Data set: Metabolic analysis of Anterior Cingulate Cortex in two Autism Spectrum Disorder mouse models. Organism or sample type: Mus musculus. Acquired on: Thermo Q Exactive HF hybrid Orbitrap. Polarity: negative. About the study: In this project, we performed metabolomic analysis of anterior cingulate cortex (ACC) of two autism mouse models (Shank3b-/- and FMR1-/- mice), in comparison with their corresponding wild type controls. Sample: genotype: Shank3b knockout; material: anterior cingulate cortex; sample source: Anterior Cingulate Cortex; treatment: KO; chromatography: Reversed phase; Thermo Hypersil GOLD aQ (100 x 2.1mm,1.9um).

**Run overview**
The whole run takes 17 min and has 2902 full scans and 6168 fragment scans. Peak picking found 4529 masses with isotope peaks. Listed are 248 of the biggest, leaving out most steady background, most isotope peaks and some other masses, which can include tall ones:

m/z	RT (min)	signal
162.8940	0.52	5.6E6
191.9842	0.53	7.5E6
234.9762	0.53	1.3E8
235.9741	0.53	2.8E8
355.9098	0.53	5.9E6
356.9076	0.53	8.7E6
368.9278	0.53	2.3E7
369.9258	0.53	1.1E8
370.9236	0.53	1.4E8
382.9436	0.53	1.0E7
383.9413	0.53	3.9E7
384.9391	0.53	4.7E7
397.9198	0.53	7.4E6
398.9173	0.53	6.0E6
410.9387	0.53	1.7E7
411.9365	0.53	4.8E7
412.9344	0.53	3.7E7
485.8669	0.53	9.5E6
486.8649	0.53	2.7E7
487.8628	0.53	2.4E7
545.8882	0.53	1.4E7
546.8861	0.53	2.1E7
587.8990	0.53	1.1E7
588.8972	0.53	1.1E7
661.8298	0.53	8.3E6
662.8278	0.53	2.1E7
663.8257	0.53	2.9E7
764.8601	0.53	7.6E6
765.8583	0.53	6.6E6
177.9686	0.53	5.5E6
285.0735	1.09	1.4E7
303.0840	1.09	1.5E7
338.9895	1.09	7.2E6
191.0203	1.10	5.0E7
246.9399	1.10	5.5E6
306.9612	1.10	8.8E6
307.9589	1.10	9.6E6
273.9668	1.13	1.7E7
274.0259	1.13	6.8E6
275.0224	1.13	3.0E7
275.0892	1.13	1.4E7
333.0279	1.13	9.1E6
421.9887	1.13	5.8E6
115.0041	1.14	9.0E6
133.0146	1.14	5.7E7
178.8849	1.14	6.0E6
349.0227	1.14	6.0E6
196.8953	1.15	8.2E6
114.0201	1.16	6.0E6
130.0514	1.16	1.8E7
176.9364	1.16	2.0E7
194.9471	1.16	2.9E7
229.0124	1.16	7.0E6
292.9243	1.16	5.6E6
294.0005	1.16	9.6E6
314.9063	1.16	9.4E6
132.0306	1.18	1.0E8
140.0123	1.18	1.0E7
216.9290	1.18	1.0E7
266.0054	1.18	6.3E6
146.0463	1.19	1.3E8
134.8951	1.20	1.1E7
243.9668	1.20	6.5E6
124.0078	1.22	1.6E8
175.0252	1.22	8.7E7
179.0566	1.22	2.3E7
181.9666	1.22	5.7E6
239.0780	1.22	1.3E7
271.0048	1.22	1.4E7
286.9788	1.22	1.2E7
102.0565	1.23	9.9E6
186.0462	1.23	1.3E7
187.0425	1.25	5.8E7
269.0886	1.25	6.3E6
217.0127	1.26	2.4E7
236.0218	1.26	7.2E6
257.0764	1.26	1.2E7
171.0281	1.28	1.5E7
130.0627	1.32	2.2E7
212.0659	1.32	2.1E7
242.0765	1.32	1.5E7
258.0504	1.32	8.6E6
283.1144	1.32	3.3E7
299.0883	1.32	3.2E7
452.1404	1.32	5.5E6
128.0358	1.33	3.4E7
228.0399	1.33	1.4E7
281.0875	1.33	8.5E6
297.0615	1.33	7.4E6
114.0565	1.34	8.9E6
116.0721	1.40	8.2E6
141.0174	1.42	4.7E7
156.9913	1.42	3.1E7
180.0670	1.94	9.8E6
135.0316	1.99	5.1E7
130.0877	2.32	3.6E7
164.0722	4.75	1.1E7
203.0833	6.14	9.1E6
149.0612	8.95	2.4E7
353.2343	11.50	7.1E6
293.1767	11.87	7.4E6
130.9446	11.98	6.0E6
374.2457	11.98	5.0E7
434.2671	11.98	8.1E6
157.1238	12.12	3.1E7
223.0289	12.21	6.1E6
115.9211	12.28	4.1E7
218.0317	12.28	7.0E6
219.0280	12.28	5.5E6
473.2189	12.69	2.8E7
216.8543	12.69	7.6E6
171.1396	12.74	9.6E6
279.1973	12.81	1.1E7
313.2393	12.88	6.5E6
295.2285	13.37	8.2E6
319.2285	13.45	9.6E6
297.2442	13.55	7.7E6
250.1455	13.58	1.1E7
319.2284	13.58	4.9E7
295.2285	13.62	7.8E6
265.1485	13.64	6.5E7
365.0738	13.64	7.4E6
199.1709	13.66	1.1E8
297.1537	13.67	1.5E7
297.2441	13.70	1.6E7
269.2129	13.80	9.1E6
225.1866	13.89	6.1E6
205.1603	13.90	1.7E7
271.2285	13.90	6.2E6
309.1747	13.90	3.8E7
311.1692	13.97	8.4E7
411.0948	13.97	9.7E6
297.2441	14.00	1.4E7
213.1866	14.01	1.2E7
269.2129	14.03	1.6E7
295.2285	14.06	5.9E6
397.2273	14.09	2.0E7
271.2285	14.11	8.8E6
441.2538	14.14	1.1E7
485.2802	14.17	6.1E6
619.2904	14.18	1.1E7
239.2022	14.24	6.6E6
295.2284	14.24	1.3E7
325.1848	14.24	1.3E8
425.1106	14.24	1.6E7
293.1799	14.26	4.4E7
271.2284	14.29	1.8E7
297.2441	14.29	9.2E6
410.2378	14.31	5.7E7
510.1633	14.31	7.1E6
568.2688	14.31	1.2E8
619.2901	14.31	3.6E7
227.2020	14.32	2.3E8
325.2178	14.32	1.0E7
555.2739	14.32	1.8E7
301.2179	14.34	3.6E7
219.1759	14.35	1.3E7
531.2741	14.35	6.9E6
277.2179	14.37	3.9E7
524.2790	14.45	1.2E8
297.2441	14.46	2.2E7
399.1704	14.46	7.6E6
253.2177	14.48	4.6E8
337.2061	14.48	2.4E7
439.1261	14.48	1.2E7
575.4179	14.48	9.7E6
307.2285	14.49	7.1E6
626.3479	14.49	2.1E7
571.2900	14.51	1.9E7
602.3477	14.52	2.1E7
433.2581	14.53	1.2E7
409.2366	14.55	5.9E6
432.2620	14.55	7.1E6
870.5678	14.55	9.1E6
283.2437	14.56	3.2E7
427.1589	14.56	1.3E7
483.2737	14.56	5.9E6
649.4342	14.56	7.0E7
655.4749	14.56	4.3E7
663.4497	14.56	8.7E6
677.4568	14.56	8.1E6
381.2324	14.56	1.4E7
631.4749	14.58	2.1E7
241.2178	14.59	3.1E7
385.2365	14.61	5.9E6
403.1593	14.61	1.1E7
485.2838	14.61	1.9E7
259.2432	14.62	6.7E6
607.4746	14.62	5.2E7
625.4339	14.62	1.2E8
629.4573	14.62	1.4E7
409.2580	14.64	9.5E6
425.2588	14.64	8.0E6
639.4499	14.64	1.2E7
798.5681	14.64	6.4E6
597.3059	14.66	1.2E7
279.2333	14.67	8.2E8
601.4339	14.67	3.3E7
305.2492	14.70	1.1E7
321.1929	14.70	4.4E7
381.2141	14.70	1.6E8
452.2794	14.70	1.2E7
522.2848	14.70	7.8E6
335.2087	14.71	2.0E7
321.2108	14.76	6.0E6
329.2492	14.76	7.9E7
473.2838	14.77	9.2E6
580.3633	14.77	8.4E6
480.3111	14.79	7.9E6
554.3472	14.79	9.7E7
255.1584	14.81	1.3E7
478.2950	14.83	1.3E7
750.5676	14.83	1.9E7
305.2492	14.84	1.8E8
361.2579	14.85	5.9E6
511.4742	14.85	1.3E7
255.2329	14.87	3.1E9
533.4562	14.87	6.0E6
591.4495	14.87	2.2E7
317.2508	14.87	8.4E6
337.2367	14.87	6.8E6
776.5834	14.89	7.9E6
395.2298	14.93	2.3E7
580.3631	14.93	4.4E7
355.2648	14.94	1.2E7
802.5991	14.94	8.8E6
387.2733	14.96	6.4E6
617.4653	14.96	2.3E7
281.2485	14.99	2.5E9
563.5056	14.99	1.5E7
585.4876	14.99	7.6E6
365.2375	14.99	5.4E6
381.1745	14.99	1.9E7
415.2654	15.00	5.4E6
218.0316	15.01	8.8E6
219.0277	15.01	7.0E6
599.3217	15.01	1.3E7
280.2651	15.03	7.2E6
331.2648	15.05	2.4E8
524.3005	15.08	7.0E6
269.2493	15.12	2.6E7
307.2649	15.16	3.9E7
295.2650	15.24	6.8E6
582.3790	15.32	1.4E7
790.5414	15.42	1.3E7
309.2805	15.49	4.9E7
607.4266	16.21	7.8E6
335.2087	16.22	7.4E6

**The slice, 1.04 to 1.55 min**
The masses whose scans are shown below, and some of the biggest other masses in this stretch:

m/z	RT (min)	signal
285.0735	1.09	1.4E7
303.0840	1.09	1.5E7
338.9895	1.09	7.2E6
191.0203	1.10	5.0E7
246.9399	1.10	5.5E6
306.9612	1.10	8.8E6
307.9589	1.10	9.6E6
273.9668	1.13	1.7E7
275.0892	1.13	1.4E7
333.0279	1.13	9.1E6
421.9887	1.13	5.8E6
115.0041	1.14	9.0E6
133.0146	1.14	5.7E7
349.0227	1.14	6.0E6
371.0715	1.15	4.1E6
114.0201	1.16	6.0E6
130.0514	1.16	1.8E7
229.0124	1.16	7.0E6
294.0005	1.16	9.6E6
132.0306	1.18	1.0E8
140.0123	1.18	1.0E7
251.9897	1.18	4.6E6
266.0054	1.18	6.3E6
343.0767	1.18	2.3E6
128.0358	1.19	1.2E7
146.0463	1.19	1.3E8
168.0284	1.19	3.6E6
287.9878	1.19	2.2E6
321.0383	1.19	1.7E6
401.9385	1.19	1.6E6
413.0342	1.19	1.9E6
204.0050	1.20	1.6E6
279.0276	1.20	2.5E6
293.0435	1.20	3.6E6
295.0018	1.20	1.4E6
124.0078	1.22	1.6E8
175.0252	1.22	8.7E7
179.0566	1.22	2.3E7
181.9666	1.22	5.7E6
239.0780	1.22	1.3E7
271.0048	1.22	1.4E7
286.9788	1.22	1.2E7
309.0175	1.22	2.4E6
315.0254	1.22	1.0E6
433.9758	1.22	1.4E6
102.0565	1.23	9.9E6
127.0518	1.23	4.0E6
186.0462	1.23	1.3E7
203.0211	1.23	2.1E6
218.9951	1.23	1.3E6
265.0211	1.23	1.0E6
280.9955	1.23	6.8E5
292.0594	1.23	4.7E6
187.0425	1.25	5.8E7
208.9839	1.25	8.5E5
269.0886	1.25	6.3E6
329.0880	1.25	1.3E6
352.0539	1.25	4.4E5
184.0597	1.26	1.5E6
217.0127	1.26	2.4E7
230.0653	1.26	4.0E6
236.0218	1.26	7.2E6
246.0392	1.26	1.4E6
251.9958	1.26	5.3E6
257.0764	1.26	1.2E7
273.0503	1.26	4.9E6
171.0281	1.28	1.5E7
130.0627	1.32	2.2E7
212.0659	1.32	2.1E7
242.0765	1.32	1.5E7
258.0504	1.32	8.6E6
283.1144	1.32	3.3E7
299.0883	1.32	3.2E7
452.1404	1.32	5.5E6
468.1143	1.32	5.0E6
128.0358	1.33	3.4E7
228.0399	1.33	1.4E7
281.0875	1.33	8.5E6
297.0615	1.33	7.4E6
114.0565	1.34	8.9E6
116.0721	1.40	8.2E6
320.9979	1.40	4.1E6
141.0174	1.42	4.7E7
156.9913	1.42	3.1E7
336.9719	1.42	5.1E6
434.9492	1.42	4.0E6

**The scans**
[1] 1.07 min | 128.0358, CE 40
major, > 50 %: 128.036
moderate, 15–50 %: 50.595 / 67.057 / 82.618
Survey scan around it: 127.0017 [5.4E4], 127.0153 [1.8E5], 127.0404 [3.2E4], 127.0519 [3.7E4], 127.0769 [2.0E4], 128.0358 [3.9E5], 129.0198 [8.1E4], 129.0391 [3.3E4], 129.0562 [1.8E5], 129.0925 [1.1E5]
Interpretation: Composition C5H6NO3-; not identified further. A better scan would help confirm this.

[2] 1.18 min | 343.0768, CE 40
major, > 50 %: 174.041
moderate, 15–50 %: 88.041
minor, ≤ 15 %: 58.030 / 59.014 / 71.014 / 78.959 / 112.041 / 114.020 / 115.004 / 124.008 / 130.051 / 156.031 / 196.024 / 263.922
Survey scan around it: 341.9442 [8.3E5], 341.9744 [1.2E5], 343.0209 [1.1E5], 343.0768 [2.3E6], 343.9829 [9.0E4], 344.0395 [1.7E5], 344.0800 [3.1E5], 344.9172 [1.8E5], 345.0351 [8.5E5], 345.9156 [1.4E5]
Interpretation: [M-H+HCOONa]- of C10H16N2O7; best candidate, uncertain: .gamma.-Glutamyl-L-glutamic Acid, NC(CCC(=O)NC(CCC(=O)O)C(=O)O)C(=O)O. Confidence 0.67. Likely class: Carboxylic acids and derivatives. This ion alone may not settle the call.
Annotated peaks: m/z 58.030 C2H4NO-; m/z 59.014 C2H3O2-; m/z 71.014 C3H3O2-; m/z 88.041 C3H6NO2-; m/z 114.020 C4H4NO3-; m/z 115.004 C4H3O4-; m/z 130.051 C5H8NO3-; m/z 156.031 C6H6NO4- (C5H10NNaO5 lost); m/z 174.041 C6H8NO5- (C5H8NNaO4 lost); m/z 196.024 C6H7NNaO5- (C5H9NO4 lost)

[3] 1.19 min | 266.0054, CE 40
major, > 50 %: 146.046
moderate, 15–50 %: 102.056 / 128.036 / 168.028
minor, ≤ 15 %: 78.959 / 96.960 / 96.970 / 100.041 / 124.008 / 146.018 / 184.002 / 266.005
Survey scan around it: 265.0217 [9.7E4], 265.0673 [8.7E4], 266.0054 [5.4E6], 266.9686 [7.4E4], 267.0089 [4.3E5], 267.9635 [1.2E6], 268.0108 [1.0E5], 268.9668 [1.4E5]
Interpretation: Tentative composition C5H10NNaO8P-. This ion alone may not settle the call. Confidence 0.70.
Annotated peaks: m/z 78.959 O3P- (C5H10NNaO5 lost); m/z 96.970 H2O4P- (C5H8NNaO4 lost); m/z 102.056 C4H8NO2- (CH2NaO6P lost); m/z 128.036 C5H6NO3-; m/z 146.046 C5H8NO4- (H2NaO4P lost); m/z 168.028 C5H7NNaO4- (H3PO4 lost); m/z 266.005 C5H10NNaO8P- (precursor)

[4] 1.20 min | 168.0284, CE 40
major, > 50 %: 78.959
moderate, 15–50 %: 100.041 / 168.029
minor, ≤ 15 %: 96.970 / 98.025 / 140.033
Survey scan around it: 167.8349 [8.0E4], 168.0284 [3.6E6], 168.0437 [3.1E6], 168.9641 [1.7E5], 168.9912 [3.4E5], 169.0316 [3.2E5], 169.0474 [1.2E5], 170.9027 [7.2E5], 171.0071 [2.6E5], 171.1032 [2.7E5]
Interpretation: Appears at about the same time as scan 3, whose fragments include this mass, so it may be a piece formed before the scan. Going by this scan only: Composition C5H7NNaO4-; not identified further. This ion alone may not settle the call. Much of the strong signal is not assigned to this ion.

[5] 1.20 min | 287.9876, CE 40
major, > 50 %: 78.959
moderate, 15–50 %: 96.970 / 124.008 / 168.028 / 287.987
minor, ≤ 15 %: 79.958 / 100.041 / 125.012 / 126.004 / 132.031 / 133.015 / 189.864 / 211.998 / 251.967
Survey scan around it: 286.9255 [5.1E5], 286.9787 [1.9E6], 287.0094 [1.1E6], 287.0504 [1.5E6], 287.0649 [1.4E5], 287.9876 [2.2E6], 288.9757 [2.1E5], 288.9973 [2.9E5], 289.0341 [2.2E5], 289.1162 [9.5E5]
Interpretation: Likely inorganic or metal-containing ion. Confidence 0.80.

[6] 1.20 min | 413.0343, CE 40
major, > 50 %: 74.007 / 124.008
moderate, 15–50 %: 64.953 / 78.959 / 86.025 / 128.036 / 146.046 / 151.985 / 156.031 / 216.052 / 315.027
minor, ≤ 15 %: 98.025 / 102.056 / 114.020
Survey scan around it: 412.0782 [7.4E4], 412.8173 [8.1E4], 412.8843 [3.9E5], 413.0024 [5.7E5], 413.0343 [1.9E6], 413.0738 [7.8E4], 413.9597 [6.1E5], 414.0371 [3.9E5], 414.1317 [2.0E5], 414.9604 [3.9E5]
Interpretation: Likely formula C12H18N2O10S2 ([M-H]-, ion C12H17N2O10S2-). Confidence 0.88.
Annotated peaks: m/z 64.953 HS2-; m/z 74.007 C2H4NS-; m/z 86.025 C3H4NO2-; m/z 98.025 C4H4NO2-; m/z 102.056 C4H8NO2-; m/z 114.020 C4H4NO3-; m/z 124.008 C2H6NO3S-; m/z 128.036 C5H6NO3-; m/z 146.046 C5H8NO4-; m/z 156.031 C6H6NO4-; m/z 216.052 C8H10NO6- (C4H7NO4S2 lost)

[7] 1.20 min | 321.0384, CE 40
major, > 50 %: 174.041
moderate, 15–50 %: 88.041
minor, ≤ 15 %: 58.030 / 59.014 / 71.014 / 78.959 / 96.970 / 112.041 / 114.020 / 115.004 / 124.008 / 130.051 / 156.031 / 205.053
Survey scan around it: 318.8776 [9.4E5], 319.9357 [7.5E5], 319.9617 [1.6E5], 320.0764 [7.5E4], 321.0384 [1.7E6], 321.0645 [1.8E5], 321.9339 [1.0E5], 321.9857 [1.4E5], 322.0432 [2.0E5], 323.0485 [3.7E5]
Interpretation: Not annotated.

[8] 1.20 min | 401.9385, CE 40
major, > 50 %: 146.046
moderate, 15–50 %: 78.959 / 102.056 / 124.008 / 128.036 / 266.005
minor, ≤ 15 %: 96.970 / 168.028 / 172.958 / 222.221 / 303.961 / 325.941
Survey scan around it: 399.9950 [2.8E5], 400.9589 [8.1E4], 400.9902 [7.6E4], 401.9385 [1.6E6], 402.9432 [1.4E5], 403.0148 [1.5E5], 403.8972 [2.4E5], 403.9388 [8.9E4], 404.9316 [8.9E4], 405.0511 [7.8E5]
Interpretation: Ranked ion formulas (unconfirmed): C10H9ClNO10S2- 0.09.

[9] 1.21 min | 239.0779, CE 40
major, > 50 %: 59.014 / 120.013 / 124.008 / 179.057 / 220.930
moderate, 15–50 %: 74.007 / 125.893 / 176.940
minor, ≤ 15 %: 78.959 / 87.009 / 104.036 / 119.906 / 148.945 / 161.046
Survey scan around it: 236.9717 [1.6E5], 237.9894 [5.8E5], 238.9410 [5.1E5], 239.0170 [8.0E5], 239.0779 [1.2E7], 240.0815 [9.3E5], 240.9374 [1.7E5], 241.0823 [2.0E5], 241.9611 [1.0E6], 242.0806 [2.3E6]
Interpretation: Composition C8H15O8-; not identified further. Much of the strong signal is not assigned to this ion.

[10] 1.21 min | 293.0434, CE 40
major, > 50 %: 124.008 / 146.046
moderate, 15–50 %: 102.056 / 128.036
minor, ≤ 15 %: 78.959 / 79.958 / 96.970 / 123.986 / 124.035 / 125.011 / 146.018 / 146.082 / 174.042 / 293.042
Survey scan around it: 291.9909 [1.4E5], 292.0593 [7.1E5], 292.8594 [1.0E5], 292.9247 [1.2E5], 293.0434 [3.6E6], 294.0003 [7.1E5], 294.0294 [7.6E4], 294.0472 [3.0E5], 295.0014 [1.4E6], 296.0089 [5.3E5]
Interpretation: Not annotated.

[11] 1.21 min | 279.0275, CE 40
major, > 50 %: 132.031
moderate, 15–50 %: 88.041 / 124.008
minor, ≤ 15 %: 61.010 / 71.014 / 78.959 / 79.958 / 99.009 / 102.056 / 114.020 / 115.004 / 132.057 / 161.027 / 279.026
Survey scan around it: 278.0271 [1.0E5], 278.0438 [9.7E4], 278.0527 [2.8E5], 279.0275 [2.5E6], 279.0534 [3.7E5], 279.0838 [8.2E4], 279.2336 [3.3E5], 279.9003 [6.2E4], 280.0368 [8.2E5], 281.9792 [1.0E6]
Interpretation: Unknown.

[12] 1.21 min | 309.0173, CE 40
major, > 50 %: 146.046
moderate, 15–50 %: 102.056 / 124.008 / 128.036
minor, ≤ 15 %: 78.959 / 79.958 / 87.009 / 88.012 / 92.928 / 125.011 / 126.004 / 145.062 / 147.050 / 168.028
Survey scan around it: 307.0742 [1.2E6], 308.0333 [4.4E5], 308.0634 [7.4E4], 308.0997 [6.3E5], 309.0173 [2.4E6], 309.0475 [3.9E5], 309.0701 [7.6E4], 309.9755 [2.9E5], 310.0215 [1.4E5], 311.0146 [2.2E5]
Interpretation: No annotation.

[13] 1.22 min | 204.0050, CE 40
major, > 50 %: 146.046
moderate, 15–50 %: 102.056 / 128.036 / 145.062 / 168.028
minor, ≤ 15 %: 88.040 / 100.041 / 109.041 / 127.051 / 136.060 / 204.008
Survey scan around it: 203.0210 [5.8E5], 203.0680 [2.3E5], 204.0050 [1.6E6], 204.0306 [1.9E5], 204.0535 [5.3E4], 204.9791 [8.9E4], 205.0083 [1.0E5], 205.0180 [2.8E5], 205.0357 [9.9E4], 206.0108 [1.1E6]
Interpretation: Precursor loses HCl to 168.028.

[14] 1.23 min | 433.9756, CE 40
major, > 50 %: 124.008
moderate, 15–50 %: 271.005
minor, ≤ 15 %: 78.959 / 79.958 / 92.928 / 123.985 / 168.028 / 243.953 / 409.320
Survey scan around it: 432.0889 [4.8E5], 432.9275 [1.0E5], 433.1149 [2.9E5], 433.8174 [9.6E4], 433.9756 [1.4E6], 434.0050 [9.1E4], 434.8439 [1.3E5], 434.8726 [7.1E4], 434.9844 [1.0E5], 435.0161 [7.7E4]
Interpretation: Ranked ion formulas (unconfirmed): C18H9ClNO8S- 0.19.

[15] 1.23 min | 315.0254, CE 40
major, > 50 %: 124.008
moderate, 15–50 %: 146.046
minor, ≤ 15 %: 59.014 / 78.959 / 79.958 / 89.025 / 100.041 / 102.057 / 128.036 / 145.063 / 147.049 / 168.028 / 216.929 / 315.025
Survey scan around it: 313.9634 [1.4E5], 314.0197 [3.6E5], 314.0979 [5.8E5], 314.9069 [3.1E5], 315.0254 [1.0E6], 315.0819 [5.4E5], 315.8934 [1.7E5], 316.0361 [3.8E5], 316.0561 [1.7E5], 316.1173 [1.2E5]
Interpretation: Unassigned.

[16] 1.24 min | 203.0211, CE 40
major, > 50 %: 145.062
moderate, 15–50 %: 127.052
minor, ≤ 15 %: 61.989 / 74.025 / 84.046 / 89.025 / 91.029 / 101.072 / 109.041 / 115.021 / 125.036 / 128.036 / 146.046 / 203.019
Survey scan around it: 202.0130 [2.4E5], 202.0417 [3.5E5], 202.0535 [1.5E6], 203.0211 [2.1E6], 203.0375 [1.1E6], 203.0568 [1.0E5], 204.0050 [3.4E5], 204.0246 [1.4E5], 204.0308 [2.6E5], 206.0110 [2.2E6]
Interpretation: No confident match or formula.

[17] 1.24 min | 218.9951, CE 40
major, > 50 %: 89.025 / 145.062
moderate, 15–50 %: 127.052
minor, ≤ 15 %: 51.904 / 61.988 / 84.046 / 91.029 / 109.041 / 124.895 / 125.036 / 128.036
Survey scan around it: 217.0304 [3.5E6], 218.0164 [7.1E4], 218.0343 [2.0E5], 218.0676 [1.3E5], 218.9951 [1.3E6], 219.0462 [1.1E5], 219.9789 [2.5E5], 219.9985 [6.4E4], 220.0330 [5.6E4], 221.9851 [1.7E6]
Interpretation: No annotation.

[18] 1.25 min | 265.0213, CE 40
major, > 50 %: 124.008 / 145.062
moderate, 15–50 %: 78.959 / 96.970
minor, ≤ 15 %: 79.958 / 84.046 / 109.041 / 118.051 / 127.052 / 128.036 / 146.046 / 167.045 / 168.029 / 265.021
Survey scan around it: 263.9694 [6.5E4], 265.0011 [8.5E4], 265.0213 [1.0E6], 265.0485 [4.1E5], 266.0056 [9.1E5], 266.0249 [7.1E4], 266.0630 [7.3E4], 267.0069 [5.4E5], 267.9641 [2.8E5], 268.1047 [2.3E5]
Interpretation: Not annotated.

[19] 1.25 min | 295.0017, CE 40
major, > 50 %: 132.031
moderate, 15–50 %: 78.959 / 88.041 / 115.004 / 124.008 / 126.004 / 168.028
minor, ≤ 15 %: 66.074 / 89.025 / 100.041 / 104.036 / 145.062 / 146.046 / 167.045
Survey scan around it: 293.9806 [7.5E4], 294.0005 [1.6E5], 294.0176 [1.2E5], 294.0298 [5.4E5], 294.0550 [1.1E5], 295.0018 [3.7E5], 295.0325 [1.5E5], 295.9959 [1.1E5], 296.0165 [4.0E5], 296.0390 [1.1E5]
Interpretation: No annotation.

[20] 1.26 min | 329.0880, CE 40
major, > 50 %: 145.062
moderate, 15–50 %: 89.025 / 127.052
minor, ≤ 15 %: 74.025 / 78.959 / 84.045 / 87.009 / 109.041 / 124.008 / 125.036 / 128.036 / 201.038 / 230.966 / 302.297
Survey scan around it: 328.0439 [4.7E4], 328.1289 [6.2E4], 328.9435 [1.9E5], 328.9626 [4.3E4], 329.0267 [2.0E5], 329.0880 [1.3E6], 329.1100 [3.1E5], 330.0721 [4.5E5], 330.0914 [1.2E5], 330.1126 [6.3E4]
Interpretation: Ranked ion formulas (unconfirmed): C8H18N4O8P- 0.26.

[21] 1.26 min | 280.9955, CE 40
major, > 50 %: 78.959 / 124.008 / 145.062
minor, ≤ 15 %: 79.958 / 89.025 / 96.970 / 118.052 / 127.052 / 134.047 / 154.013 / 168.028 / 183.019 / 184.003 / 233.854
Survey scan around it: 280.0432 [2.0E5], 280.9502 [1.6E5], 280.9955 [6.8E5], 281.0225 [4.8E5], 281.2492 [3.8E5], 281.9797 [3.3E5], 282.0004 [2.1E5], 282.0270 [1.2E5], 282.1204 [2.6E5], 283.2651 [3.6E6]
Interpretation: Unknown. The spectrum may be mixed.

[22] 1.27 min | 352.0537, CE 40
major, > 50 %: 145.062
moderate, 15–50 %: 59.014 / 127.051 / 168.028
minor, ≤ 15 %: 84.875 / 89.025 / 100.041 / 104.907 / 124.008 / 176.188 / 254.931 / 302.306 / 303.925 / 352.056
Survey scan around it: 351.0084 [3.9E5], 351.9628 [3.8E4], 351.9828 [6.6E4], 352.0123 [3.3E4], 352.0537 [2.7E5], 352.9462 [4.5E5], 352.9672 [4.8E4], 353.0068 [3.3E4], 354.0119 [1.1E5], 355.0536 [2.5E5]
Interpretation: Not annotated.

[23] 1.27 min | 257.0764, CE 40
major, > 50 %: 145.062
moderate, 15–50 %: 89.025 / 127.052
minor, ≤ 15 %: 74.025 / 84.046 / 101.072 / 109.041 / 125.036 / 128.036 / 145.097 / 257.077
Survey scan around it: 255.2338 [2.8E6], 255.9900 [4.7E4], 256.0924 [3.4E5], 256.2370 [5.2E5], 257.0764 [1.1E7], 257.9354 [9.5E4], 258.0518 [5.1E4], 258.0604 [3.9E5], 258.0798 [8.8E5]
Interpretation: Unknown.

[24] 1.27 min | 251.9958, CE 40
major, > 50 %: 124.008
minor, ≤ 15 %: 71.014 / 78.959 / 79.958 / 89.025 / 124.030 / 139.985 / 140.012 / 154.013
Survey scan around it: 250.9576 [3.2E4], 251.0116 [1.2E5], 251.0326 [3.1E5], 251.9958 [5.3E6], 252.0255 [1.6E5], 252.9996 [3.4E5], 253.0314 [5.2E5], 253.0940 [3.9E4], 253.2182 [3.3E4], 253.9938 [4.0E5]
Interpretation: Ranked ion formulas (unconfirmed): C5H8N3O5P2- 0.14.

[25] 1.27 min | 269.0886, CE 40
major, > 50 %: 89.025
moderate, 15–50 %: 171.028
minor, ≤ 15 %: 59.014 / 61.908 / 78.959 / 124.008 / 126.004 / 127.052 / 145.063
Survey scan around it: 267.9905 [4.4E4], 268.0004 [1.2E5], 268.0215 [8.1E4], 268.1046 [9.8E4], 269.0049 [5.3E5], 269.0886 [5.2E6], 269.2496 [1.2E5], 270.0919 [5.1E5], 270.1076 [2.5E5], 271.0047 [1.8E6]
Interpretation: Tentative composition C9H17O9-. Confidence 0.76.
Annotated peaks: m/z 89.025 C3H5O3- (C6H12O6 lost)

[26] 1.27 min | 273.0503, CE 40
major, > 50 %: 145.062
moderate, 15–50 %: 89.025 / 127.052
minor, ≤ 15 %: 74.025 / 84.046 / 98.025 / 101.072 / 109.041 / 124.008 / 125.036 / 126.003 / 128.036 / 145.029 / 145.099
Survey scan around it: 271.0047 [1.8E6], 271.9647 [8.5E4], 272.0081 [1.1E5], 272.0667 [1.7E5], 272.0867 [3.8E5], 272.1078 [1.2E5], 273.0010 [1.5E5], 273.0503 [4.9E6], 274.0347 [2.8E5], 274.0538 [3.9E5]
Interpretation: Ranked ion formulas (unconfirmed): C6H14N2O8P- 0.59. The first would be C6H15N2O8P as [M-H]-. Under C6H14N2O8P-: fragments: 145.062 C5H9N2O3-, 128.036 C5H6NO3-, 127.052 C5H7N2O2-, 125.036 C5H5N2O2-, 109.041 C5H5N2O-, 89.025 C3H5O3-.

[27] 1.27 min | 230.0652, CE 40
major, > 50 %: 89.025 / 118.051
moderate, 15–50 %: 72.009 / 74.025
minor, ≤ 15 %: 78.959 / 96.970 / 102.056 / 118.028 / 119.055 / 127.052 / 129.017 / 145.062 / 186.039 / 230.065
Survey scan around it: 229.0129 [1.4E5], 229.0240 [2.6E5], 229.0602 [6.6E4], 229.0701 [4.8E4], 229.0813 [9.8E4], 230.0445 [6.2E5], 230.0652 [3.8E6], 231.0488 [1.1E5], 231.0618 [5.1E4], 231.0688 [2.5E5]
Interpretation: Tentative composition C7H11F3NO4-. This ion alone may not settle the call. Confidence 0.75.
Annotated peaks: m/z 72.009 C2H2NO2- (C5H9F3O2 lost); m/z 74.025 C2H4NO2- (C5H7F3O2 lost); m/z 89.025 C3H5O3- (C4H6F3NO lost); m/z 118.051 C4H8NO3- (C3H3F3O lost); m/z 230.065 C7H11F3NO4- (precursor)

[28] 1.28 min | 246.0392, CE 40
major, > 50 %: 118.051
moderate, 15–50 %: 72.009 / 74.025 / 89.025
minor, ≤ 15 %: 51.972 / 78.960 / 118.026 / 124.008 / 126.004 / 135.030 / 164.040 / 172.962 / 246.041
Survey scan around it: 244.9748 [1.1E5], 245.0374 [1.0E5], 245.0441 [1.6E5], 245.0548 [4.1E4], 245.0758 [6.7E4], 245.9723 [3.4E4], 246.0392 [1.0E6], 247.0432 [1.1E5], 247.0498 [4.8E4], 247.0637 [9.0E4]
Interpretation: Ranked ion formulas (unconfirmed): C5H13NO8P- 0.84. Under C5H13NO8P-: assigned product ions: 118.051 C4H8NO3-, 89.025 C3H5O3-, 74.025 C2H4NO2-, 72.009 C2H2NO2-.

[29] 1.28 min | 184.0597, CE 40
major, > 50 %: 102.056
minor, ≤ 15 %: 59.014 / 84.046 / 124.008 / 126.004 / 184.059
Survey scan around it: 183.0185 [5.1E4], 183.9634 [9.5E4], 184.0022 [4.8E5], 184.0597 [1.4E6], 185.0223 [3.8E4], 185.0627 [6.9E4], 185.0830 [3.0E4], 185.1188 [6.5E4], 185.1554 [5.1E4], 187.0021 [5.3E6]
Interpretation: Tentative composition C6H11NNaO4-. This ion alone may not settle the call. Confidence 0.77.
Annotated peaks: m/z 59.014 C2H3O2- (C4H8NNaO2 lost); m/z 102.056 C4H8NO2- (C2H3NaO2 lost); m/z 184.059 C6H11NNaO4- (precursor)

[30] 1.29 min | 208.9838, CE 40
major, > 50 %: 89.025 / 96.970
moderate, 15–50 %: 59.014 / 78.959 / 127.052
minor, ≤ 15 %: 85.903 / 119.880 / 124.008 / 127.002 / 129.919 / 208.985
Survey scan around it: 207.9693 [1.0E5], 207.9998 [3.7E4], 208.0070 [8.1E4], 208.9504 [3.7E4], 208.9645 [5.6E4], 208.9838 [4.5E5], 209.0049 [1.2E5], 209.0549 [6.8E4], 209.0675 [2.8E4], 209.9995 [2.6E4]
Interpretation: Unassigned.

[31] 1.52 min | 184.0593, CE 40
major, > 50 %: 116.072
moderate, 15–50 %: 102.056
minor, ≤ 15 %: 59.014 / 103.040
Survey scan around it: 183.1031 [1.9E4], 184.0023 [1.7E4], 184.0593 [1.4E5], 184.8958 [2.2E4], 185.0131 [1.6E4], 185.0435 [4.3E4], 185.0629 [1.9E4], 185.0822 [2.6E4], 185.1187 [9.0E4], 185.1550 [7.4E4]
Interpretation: Tentative composition C6H11NNaO4-. This ion alone may not settle the call. Confidence 0.69.
Annotated peaks: m/z 59.014 C2H3O2- (C4H8NNaO2 lost); m/z 102.056 C4H8NO2- (C2H3NaO2 lost); m/z 103.040 C4H7O3- (C2H4NNaO lost); m/z 116.072 C5H10NO2- (CHNaO2 lost)

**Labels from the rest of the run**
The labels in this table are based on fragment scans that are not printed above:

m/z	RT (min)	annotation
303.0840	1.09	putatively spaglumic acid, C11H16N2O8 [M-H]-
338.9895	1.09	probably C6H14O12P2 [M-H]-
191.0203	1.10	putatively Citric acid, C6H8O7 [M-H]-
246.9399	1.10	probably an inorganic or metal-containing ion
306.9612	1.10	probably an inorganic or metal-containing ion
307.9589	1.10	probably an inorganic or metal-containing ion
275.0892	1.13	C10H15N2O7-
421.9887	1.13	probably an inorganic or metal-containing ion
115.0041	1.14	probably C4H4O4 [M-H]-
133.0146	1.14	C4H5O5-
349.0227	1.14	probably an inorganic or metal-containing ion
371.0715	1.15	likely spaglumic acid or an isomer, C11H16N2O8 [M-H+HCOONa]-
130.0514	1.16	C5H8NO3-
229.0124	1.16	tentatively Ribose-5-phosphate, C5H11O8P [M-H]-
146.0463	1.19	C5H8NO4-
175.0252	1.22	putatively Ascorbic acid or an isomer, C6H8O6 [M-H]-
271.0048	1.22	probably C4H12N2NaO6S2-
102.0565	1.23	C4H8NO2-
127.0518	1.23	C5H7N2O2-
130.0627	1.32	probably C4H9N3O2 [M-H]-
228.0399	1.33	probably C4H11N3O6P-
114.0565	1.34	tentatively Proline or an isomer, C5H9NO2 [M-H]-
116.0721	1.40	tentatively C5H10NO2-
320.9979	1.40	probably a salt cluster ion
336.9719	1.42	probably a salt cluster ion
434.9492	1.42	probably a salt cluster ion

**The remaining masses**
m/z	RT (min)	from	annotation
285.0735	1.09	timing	probably [M-H-H2O]- of the molecule that gives 303.0840 (putatively spaglumic acid)
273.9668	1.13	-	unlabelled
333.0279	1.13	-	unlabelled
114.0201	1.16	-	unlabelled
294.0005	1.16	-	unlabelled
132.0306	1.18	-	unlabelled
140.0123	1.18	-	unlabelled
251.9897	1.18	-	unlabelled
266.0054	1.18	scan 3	tentatively C5H10NNaO8P-
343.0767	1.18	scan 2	tentatively .gamma.-Glutamyl-L-glutamic Acid, C10H16N2O7 [M-H+HCOONa]-
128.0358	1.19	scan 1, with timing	C5H6NO3-, probably an in-source fragment of the molecule that gives 266.0054 (tentatively C5H10NNaO8P-)
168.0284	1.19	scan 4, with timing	C5H7NNaO4-, probably an in-source fragment of the molecule that gives 266.0054 (tentatively C5H10NNaO8P-)
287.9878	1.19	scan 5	probably an inorganic or metal-containing ion
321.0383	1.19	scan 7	unlabelled
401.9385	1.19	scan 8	unlabelled
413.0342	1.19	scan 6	probably C12H18N2O10S2 [M-H]-
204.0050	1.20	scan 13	unlabelled
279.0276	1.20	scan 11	unlabelled
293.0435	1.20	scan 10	unlabelled
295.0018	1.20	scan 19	unlabelled
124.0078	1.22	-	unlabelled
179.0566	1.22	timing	probably an in-source fragment of the molecule that gives 239.0780 (C8H15O8-)
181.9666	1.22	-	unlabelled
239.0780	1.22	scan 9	probably C8H15O8- (the spectrum may be mixed)
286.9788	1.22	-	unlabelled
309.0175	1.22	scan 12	unlabelled
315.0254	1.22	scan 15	unlabelled
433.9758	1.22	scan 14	unlabelled
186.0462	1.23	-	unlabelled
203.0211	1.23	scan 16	unlabelled
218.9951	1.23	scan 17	unlabelled
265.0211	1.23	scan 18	unlabelled
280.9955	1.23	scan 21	unlabelled
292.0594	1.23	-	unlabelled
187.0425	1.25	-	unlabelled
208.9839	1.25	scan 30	unlabelled
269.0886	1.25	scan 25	tentatively C9H17O9-
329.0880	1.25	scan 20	unlabelled
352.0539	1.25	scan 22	unlabelled
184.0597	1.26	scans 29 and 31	tentatively C6H11NNaO4-
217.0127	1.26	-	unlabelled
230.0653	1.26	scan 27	tentatively C7H11F3NO4-
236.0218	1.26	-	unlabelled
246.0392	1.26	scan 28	unlabelled
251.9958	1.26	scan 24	unlabelled
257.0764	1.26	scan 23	unlabelled
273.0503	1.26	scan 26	unlabelled
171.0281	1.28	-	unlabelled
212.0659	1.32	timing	probably [M-H+CH3COONa]- of the molecule that gives 130.0627 (C4H9N3O2)
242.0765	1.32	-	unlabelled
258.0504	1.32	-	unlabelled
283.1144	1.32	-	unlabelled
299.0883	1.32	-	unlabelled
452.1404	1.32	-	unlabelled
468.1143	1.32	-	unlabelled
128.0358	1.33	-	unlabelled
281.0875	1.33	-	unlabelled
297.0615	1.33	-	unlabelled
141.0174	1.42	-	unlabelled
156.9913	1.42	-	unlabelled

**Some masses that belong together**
- At 1.09 min, 2 masses probably come from one molecule, putatively spaglumic acid (C11H16N2O8): 303.0840 [M-H]- and 285.0735 [M-H-H2O]-.
- At 1.32 min, 2 masses probably come from one molecule, C4H9N3O2: 130.0627 [M-H]- and 212.0659 [M-H+CH3COONa]-.